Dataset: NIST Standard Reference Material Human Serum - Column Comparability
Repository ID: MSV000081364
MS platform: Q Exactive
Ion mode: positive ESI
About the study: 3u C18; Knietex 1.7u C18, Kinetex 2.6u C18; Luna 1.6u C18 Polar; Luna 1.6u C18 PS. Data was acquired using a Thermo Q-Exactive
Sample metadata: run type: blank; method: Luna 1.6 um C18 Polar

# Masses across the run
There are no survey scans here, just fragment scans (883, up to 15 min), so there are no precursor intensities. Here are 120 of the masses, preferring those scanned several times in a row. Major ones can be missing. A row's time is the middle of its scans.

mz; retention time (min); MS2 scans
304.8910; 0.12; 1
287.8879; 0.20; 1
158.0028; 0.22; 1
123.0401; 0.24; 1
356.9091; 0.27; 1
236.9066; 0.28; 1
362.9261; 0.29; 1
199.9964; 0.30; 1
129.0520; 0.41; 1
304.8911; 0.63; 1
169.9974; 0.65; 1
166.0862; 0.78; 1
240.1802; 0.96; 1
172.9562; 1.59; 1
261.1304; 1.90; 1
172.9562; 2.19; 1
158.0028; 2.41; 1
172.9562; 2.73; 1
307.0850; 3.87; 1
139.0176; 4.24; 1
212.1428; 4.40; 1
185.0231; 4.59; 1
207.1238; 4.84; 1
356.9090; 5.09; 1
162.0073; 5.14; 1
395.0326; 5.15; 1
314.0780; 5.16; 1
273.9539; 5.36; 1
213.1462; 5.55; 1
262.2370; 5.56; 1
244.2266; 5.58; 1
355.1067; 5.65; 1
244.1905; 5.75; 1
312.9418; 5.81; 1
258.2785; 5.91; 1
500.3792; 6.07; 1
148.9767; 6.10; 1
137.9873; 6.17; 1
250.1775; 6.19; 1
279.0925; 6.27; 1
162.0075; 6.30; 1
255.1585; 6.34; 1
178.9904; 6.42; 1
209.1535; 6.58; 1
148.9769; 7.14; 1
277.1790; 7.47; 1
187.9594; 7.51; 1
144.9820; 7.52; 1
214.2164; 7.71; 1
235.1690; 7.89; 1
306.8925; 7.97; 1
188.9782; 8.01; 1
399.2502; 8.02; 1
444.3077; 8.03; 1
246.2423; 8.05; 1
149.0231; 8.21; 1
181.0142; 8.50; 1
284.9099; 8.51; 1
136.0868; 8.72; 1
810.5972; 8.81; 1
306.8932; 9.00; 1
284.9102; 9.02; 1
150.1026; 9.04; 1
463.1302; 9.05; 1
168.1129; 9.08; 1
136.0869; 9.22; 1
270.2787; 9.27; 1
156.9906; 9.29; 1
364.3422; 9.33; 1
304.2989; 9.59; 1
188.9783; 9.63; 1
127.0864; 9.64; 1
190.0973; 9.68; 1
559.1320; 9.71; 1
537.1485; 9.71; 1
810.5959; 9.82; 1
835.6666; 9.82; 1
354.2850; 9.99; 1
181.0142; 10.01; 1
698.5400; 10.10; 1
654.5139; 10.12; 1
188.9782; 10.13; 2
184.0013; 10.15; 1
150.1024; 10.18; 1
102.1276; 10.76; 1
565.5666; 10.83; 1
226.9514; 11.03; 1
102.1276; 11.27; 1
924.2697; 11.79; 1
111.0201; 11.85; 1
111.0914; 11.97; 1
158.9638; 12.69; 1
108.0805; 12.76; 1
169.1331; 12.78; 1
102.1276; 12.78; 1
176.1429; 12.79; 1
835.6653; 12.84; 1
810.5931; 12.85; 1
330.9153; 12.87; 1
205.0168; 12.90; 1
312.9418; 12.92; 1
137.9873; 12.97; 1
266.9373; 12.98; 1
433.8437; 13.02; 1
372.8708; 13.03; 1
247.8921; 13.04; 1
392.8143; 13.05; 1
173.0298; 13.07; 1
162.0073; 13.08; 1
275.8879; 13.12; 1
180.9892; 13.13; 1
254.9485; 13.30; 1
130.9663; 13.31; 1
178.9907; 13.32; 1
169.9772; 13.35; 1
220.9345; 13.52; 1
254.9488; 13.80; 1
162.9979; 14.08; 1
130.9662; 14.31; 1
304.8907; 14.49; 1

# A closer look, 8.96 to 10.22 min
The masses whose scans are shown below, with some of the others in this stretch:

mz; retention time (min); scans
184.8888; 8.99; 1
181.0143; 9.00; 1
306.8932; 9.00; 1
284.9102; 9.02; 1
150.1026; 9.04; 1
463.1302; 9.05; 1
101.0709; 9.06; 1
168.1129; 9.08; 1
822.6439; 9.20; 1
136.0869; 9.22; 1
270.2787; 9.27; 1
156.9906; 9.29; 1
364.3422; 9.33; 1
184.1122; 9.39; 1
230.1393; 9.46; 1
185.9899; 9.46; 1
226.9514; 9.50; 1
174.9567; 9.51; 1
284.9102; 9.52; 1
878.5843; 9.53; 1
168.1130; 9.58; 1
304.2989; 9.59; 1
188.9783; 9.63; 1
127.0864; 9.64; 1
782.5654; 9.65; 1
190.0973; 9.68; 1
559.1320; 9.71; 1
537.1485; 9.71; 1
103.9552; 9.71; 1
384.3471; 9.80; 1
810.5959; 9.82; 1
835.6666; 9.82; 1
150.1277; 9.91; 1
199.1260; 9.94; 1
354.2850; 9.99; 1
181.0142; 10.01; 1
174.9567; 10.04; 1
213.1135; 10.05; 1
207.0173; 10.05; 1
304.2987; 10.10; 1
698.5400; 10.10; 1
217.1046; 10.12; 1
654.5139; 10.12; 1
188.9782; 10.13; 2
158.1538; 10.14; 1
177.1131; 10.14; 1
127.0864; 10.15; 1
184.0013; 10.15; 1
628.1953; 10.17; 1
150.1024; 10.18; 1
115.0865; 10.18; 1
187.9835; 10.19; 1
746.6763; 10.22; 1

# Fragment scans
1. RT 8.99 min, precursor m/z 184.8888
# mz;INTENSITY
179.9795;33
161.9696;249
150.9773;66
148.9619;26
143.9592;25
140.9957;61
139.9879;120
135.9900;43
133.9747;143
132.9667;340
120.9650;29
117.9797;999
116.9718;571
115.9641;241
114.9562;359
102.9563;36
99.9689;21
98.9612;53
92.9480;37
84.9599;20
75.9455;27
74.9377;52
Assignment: Reads as inorganic or metal-containing ion.

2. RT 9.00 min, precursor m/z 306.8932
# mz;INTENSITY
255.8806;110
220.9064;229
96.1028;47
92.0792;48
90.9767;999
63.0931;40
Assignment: Reads as inorganic or metal-containing ion.

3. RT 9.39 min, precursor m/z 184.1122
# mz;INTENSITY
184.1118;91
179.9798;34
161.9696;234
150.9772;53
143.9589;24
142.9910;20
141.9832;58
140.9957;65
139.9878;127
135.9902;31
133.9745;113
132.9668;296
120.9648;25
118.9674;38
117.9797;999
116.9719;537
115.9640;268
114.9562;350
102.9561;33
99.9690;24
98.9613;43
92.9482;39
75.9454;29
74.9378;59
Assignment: Reads as inorganic or metal-containing ion.

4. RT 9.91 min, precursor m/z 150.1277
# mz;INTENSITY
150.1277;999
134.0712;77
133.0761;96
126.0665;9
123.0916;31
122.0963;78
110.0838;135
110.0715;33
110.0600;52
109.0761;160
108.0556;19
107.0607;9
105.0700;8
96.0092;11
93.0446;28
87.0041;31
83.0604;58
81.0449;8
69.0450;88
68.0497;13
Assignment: Ion formula C10H16N+; adduct and structure open.

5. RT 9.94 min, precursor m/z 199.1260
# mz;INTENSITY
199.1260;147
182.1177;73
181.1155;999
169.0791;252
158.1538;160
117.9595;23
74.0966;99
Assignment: Mass differences fit H2O to 181.1155. No confident formula. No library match.

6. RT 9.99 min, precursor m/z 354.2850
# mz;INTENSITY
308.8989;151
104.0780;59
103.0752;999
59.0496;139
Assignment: Ion C17H40NO6+, likely [M+NH4]+ of C17H36O6; structure open. Class: Organooxygen compounds.
Possible structures for C17H36O6 [M+NH4]+ (probability): CCCCCCOCCOCCOCCOCCOCCOC, p=15%; something else, p=85%
Peaks: 103.0752: C5H11O2+; 59.0496: C3H7O+

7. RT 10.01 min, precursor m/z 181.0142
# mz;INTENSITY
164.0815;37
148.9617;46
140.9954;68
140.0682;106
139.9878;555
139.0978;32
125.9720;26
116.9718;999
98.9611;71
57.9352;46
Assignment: Reads as inorganic or metal-containing ion.

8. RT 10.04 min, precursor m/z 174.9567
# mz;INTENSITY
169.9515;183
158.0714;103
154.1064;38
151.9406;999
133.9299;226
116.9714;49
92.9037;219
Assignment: Reads as inorganic or metal-containing ion.

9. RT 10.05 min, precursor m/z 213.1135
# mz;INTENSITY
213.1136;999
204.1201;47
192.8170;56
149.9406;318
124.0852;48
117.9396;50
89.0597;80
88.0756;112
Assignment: No confident formula. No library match.

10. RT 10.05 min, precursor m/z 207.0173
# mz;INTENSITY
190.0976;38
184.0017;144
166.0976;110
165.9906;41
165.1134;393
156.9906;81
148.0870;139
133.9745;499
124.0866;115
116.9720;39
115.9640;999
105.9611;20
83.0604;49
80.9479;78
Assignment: No confident formula. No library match.

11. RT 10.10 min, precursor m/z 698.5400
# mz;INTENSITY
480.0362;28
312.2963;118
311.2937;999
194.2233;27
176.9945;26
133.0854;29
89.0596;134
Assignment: [M+NH4]+ of C36H72O11; probably CCCCCCCCCCCCCCCCCC(=O)OCCOCCOCCOCCOCCOCCOCCOCCOCCO or a near isomer. Class: Fatty Acyls.
Peaks: 311.2937: C20H39O2+; 89.0596: C4H9O2+

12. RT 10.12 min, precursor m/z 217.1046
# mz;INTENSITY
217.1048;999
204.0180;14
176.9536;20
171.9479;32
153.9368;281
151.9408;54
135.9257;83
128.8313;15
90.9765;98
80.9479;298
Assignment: Reads as inorganic or metal-containing ion.

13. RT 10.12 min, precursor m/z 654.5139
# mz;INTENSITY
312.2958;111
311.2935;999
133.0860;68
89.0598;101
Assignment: [M+NH4]+ of C34H68O10; probably CCCCCCCCCCCCCCCCCC(=O)OCCOCCOCCOCCOCCOCCOCCOCCO or a near isomer. Class: Fatty Acyls.
Peaks: 311.2935: C20H39O2+

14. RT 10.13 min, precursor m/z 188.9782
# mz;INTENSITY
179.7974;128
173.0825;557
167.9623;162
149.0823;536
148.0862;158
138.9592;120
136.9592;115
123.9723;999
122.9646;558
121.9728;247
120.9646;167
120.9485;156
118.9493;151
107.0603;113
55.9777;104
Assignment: Reads as inorganic or metal-containing ion.

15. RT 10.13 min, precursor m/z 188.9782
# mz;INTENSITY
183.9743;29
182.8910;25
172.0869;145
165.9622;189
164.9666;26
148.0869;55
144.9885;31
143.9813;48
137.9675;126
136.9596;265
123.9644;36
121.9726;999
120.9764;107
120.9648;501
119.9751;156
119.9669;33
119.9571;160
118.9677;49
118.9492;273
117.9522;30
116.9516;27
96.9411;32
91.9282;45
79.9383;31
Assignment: Reads as inorganic or metal-containing ion.

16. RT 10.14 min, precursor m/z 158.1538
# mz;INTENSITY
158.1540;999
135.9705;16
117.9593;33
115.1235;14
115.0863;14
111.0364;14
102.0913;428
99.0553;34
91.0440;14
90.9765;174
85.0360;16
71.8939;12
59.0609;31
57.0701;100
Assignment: Ion C9H20NO+, likely [M+H]+ of C9H19NO; structure open.
Peaks: 158.1540: precursor; 102.0913: C5H12NO+ (C4H8 lost); 57.0701: C4H9+

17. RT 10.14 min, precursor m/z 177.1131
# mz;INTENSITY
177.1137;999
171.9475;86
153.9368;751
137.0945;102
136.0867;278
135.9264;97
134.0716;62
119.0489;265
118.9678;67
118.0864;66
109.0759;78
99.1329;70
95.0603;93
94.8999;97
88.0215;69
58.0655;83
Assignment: Ion formula C9H13N4+; adduct and structure open. This scan alone may not settle the call.

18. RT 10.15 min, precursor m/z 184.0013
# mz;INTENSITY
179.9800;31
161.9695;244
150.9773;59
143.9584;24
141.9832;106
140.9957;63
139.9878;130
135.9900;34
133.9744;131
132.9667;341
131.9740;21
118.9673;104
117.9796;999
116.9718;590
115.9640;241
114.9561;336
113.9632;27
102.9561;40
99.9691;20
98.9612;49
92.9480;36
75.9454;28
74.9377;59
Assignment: Reads as inorganic or metal-containing ion.

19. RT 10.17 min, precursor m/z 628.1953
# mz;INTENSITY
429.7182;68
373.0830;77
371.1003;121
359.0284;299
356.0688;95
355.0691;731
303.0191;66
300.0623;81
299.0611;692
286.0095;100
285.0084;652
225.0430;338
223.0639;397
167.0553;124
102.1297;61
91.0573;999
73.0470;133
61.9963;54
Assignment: Reads as siloxane background ion.

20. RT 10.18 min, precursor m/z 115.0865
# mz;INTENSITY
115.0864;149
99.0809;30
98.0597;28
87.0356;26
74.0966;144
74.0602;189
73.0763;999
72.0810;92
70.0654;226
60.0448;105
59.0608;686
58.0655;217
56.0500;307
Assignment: Ion C5H11N2O+, likely [M+H]+ of C5H10N2O; structure open.
Possible structures for C5H10N2O [M+H]+ (probability): N-(1-aminopropylidene)acetamide, CCC(N)=NC(C)=O, p=12%; N-ethanimidoyl-N-methylacetamide, CC(=N)N(C)C(C)=O, p=5%; something else, p=83%
Peaks: 115.0864: precursor; 74.0602: C3H8NO+ (C2H3N lost); 73.0763: C3H9N2+ (C2H2O lost); 72.0810: C4H10N+ (HNCO lost); 70.0654: C4H8N+ (CH3NO lost); 60.0448: C2H6NO+ (C3H5N lost); 59.0608: C2H7N2+ (C3H4O lost); 58.0655: C3H8N+ (C2H3NO lost); 56.0500: C3H6N+ (C2H5NO lost)

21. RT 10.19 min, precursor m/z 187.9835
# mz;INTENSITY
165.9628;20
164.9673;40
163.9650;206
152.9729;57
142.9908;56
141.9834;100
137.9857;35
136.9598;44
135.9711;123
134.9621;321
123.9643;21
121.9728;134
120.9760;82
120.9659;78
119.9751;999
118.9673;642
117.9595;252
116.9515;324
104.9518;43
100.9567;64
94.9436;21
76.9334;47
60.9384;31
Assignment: Reads as inorganic or metal-containing ion.

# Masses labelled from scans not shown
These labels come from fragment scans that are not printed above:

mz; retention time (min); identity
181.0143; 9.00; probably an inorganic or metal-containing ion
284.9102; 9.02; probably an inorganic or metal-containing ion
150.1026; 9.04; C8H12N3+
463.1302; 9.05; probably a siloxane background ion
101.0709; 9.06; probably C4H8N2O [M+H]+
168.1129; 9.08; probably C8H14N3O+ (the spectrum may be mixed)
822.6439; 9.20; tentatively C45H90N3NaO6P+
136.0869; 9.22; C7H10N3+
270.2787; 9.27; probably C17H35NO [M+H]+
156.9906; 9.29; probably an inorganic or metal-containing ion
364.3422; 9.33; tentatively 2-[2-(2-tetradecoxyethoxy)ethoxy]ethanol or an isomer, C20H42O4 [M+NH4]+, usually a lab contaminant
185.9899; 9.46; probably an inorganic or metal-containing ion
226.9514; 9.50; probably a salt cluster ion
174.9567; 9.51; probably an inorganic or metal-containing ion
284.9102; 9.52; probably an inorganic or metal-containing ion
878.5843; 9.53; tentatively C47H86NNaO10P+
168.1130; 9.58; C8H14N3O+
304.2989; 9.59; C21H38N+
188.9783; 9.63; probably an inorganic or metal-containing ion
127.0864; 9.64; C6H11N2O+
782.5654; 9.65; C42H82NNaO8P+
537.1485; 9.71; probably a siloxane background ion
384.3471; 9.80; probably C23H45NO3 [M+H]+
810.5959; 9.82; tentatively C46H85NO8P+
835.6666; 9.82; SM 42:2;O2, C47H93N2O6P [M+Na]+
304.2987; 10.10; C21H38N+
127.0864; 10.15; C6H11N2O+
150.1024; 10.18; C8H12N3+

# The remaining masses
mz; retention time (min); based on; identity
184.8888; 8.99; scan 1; probably an inorganic or metal-containing ion
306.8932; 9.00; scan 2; probably an inorganic or metal-containing ion
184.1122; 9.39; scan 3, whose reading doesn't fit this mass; unknown
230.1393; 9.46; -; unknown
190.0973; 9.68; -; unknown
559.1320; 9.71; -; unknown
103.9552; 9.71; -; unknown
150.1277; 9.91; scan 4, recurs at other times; probably C10H16N+ (perhaps background, or a peak's tail)
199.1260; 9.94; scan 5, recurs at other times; unknown (perhaps background, or a peak's tail)
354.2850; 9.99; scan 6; probably C17H36O6 [M+NH4]+
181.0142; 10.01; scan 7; probably an inorganic or metal-containing ion
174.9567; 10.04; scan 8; probably an inorganic or metal-containing ion
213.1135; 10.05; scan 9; unknown
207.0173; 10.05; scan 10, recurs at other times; unknown (perhaps background, or a peak's tail)
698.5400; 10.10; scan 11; likely CCCCCCCCCCCCCCCCCC(=O)OCCOCCOCCOCCOCCOCCOCCOCCOCCO or an isomer, C36H72O11 [M+NH4]+, usually a lab contaminant
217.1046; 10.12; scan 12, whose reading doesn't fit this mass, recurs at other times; unknown (perhaps background, or a peak's tail)
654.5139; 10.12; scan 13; likely CCCCCCCCCCCCCCCCCC(=O)OCCOCCOCCOCCOCCOCCOCCOCCO or an isomer, C34H68O10 [M+NH4]+, usually a lab contaminant
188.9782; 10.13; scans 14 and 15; probably an inorganic or metal-containing ion
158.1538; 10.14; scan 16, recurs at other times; probably C9H19NO [M+H]+ (perhaps background, or a peak's tail)
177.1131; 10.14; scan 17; probably C9H13N4+
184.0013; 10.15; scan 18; probably an inorganic or metal-containing ion
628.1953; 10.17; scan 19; probably a siloxane background ion
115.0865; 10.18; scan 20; probably C5H10N2O [M+H]+
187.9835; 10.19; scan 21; probably an inorganic or metal-containing ion
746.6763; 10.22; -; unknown